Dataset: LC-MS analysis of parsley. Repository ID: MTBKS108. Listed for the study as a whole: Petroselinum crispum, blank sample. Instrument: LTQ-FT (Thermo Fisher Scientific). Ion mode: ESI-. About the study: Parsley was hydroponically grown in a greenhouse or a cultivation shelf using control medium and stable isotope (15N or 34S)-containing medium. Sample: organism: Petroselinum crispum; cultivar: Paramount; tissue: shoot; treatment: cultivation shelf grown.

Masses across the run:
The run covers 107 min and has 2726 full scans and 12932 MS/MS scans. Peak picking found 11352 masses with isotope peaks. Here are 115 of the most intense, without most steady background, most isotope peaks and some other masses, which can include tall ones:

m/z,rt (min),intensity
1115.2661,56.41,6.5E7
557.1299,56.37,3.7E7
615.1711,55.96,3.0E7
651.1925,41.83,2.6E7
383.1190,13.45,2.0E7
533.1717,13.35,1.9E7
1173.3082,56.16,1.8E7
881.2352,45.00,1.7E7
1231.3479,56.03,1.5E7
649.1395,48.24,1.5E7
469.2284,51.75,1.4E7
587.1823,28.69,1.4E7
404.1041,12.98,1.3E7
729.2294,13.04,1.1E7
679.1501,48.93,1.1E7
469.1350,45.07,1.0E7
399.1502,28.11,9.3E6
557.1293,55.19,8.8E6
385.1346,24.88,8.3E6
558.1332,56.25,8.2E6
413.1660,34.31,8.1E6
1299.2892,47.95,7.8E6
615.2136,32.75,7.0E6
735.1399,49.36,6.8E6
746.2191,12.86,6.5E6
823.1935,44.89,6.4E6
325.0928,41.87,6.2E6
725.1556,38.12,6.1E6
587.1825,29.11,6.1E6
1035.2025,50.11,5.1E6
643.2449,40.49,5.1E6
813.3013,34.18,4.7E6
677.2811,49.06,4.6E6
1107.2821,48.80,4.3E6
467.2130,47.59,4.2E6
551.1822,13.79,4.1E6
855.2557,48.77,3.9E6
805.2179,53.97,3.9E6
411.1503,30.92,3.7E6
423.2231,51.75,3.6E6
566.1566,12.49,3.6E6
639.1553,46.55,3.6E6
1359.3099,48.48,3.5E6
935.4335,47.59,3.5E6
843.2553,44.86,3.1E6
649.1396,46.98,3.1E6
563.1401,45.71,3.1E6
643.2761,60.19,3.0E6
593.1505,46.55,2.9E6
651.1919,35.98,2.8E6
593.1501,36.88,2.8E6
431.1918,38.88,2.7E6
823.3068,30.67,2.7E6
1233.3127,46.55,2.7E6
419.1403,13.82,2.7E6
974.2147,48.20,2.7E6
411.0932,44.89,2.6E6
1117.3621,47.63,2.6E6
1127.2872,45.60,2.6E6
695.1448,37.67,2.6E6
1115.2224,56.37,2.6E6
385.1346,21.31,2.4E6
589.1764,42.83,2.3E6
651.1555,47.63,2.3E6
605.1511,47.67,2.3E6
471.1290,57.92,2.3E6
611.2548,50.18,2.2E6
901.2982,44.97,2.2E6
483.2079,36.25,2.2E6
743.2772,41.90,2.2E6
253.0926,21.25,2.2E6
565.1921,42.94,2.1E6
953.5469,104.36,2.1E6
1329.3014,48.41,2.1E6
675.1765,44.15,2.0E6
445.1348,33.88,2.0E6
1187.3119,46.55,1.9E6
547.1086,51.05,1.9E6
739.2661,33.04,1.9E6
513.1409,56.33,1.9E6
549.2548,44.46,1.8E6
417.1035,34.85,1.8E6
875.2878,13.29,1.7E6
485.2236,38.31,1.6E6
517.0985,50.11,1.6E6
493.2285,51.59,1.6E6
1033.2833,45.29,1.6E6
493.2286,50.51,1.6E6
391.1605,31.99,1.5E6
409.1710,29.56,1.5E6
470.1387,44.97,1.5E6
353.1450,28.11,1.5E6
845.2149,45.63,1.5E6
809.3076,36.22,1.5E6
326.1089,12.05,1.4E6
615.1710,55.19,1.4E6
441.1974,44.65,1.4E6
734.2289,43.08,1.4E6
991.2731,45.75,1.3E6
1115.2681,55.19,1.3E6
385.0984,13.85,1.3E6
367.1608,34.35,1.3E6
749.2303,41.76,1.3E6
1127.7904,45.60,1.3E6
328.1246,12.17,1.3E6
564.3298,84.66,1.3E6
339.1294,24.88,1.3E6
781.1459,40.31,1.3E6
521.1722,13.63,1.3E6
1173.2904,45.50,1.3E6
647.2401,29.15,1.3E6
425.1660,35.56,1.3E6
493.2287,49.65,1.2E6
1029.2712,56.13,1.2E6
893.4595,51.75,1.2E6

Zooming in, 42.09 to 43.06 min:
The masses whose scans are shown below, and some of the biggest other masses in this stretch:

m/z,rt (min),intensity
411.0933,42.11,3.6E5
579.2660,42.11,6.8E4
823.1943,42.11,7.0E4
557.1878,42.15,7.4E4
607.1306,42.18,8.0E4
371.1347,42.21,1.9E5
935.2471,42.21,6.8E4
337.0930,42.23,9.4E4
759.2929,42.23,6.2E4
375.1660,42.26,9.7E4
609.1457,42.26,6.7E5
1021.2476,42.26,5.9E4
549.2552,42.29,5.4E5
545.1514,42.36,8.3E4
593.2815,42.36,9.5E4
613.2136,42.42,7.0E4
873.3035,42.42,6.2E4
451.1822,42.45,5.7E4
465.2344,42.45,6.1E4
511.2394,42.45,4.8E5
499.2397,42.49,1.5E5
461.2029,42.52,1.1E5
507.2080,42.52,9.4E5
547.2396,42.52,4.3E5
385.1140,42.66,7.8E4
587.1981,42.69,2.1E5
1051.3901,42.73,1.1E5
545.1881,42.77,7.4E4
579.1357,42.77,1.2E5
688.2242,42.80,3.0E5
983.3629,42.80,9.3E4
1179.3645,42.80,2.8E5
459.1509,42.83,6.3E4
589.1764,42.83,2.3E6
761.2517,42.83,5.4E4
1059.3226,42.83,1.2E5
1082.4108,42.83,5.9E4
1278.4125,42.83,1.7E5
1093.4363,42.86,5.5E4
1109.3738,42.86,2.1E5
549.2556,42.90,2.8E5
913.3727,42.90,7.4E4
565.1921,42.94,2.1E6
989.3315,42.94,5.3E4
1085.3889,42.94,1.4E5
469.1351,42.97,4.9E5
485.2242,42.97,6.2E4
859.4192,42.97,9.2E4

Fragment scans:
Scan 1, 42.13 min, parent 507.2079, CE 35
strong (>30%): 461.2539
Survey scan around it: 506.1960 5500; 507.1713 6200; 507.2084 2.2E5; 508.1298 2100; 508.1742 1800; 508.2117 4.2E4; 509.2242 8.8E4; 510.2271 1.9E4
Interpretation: Ion formula probably C22H35O13-. A better scan would help confirm this. Some main peaks are unassigned, so the spectrum may be mixed.

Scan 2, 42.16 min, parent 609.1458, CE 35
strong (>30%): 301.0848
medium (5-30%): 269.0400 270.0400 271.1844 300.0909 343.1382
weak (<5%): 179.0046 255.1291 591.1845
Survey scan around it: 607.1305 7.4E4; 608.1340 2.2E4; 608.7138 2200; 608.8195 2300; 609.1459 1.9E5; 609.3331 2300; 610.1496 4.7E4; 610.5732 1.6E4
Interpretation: Ion formula probably C27H29O16-. A better scan would help confirm this.

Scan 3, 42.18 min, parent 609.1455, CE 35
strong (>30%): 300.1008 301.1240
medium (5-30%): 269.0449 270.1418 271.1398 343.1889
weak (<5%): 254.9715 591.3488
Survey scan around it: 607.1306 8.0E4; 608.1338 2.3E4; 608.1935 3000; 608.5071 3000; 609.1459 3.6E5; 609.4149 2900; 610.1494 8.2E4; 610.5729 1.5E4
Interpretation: Ion formula probably C27H29O16-. (p = 0.89).
Assigned peaks: 269.0449: C15H9O5-; 300.1008: C17H16O5-•; 301.1240: C21H17O2-

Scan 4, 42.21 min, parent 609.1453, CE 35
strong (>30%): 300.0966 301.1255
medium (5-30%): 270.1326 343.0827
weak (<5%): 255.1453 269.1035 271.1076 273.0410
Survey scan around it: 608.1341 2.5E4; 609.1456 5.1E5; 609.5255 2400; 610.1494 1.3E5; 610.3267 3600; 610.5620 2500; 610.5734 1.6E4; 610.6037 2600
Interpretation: The ion is C27H29O16-. A better scan would help confirm this.

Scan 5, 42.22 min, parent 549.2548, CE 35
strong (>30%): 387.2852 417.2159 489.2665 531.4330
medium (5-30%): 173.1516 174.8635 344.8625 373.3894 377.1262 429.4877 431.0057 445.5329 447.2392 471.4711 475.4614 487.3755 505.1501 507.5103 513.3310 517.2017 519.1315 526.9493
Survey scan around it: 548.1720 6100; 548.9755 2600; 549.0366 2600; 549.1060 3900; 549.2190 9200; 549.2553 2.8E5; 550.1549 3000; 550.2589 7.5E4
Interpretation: Ion formula probably C25H41O13-. Some main peaks are unassigned, so the spectrum may be mixed.

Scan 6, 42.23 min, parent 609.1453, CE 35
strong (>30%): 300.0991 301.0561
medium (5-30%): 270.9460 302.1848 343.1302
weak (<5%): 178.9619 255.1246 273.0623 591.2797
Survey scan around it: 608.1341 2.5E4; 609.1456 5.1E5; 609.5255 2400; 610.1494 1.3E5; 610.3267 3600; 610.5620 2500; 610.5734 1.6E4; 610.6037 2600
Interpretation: The ion is C27H29O16-. (p = 0.94).
Assigned peaks: 300.0991: C17H16O5-•; 301.0561: C12H13O9-

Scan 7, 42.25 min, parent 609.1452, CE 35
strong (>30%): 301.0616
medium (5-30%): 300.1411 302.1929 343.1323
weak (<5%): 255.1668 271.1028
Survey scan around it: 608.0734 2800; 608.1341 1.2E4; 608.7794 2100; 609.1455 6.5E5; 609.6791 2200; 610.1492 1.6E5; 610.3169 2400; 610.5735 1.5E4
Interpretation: The ion is C27H29O16-. A better scan would help confirm this. Some main peaks are unassigned, so the spectrum may be mixed.

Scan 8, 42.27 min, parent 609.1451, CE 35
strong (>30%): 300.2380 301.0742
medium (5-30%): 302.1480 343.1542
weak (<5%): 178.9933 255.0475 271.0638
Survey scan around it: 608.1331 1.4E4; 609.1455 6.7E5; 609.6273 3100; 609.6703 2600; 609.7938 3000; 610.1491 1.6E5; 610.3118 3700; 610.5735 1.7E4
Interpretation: The ion is C27H29O16-. A better scan would help confirm this.

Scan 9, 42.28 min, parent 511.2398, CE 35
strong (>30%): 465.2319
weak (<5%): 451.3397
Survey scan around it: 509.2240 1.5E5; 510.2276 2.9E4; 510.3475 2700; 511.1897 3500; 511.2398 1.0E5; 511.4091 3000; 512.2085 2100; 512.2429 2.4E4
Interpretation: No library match. Tentative formulas, best first: C35H31N2O2- 0.15.

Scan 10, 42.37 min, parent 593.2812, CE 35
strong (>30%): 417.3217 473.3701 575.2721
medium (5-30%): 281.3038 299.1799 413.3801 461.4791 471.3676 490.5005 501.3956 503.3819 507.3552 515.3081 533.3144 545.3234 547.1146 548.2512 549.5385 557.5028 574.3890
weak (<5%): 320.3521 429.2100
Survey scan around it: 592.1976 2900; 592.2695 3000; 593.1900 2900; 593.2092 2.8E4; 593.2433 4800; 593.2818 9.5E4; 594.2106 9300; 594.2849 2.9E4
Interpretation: Ion formula probably C27H45O14-. Some main peaks are unassigned, so the spectrum may be mixed.

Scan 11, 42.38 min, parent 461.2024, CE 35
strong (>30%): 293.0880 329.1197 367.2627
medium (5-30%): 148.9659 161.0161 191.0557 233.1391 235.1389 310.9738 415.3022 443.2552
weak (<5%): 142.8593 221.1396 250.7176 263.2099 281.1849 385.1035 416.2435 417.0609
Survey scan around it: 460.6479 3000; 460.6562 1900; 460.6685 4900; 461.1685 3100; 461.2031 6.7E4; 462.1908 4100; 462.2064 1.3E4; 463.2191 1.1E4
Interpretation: Ion formula probably C21H33O11-. Some main peaks are unassigned, so the spectrum may be mixed.

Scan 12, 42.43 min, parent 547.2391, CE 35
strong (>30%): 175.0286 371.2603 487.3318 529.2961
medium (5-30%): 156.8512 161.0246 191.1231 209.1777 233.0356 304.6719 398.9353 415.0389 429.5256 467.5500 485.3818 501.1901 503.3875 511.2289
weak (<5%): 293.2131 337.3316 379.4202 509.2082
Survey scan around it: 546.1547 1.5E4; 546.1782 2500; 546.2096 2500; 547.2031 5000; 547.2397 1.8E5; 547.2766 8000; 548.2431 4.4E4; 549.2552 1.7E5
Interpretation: Ion formula probably C25H39O13-. Some main peaks are unassigned, so the spectrum may be mixed.

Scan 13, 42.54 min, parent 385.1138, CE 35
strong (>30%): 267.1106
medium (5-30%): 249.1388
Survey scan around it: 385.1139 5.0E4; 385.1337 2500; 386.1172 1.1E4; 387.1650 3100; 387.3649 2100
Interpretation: Ion formula probably C17H21O10-. A better scan would help confirm this.

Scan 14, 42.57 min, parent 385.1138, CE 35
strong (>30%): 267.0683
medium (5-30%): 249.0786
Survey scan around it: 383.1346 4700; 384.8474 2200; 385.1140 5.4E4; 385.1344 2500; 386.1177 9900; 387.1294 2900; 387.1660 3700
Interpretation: Ion formula probably C17H21O10-. A better scan would help confirm this.

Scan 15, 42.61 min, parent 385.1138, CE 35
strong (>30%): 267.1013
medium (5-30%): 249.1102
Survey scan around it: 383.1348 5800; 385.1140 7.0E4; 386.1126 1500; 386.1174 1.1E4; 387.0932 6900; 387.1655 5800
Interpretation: Ion formula probably C17H21O10-. A better scan would help confirm this. Some main peaks are unassigned, so the spectrum may be mixed.

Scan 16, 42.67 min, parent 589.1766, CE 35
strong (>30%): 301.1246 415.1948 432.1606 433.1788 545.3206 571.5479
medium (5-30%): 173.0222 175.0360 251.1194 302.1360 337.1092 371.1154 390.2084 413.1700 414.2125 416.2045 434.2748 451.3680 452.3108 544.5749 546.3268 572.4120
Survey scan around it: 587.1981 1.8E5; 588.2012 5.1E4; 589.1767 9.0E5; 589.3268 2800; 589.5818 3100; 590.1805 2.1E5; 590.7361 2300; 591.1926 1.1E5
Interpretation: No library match. Tentative formulas, best first: C19H34N4O15P- 0.54. Top candidate: [M-H]- of C19H35N4O15P. Assuming C19H34N4O15P-: assigned product ions: 433.1788 C13H29N4O12-, 432.1606 C17H26N3O10-, 416.2045 C18H30N3O8-, 413.1700 C15H30N2O9P-, 337.1092 C8H21N2O12-, 302.1360 C12H20N3O6-, 301.1246 C9H21N2O9-, 251.1194 C16H15N2O-, 175.0360 C5H7N2O5-, 173.0222 C3H10O6P-.

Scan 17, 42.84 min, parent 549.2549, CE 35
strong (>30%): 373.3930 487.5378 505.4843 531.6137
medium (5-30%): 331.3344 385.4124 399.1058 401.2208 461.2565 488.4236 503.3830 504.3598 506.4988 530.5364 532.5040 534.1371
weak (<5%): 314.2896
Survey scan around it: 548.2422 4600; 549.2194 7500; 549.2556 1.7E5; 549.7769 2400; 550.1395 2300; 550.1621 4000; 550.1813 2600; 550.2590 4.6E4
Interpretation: Ion formula probably C25H41O13-. A better scan would help confirm this. Some main peaks are unassigned, so the spectrum may be mixed.

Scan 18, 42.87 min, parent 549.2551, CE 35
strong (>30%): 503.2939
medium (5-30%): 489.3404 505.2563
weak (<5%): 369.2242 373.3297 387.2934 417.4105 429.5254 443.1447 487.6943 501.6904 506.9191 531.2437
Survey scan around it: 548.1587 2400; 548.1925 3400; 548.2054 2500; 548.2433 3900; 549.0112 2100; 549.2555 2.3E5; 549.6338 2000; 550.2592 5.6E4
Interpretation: Ion formula probably C25H41O13-. A better scan would help confirm this. Some main peaks are unassigned, so the spectrum may be mixed.

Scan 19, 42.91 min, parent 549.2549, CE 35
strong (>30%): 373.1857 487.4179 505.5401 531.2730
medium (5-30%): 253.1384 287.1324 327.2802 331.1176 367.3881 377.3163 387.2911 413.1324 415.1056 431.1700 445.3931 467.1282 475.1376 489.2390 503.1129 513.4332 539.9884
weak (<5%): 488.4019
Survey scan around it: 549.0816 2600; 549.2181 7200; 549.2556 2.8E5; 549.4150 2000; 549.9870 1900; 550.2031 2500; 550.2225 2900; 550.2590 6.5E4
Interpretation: Ion formula probably C25H41O13-. Some main peaks are unassigned, so the spectrum may be mixed.

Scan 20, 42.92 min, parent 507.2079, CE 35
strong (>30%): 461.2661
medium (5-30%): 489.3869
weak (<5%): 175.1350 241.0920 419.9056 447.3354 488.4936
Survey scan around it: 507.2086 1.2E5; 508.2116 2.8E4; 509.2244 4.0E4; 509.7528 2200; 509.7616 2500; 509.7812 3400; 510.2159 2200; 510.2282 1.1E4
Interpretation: Ion formula probably C22H35O13-. A better scan would help confirm this. Some main peaks are unassigned, so the spectrum may be mixed.

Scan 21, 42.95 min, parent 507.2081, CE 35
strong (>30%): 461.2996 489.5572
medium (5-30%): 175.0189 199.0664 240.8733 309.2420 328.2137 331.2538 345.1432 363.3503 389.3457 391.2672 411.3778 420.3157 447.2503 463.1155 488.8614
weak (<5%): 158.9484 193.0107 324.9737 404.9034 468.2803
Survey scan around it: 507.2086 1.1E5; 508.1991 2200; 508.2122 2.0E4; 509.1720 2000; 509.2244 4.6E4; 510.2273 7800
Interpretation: Ion formula probably C22H35O13-. A better scan would help confirm this. Some main peaks are unassigned, so the spectrum may be mixed.

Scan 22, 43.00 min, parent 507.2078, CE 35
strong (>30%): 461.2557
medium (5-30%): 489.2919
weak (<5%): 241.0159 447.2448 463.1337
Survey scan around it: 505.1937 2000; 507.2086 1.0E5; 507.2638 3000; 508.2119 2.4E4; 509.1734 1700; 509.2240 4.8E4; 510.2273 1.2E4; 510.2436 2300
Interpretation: Ion formula probably C22H35O13-. A better scan would help confirm this. Some main peaks are unassigned, so the spectrum may be mixed.

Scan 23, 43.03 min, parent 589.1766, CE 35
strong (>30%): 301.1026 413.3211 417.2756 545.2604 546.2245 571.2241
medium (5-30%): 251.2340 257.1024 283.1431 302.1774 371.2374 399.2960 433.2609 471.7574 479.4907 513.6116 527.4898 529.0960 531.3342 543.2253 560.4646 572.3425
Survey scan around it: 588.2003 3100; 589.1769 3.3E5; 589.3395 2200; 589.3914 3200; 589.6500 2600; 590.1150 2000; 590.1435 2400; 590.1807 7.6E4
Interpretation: Ion formula probably C25H33O16-. Some main peaks are unassigned, so the spectrum may be mixed.

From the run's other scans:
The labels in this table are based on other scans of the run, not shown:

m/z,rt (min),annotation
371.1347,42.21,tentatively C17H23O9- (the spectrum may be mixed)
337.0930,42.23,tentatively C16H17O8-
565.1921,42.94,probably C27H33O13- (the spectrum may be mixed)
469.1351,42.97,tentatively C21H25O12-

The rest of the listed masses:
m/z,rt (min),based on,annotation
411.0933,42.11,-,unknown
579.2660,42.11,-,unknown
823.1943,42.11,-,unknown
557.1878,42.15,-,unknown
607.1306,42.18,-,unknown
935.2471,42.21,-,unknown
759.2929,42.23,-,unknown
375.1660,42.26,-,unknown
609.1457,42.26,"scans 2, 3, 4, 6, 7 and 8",tentatively C27H29O16-
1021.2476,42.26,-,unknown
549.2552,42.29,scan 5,tentatively C25H41O13- (the spectrum may be mixed)
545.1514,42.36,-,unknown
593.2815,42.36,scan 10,tentatively C27H45O14- (the spectrum may be mixed)
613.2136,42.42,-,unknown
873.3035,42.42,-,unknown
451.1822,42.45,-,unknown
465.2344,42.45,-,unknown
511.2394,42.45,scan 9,unknown
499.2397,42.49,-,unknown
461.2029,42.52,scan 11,tentatively C21H33O11- (the spectrum may be mixed)
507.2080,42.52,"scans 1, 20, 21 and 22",tentatively C22H35O13- (the spectrum may be mixed)
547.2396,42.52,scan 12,tentatively C25H39O13- (the spectrum may be mixed)
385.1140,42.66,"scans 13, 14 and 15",tentatively C17H21O10-
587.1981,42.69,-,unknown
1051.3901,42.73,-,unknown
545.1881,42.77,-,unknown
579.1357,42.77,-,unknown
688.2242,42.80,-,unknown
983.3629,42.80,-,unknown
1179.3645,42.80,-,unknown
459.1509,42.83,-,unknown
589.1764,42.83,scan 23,tentatively C25H33O16- (the spectrum may be mixed)
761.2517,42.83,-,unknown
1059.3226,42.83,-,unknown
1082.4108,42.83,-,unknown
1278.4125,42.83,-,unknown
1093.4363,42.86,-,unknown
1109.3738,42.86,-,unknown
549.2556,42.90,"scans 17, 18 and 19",tentatively C25H41O13- (the spectrum may be mixed)
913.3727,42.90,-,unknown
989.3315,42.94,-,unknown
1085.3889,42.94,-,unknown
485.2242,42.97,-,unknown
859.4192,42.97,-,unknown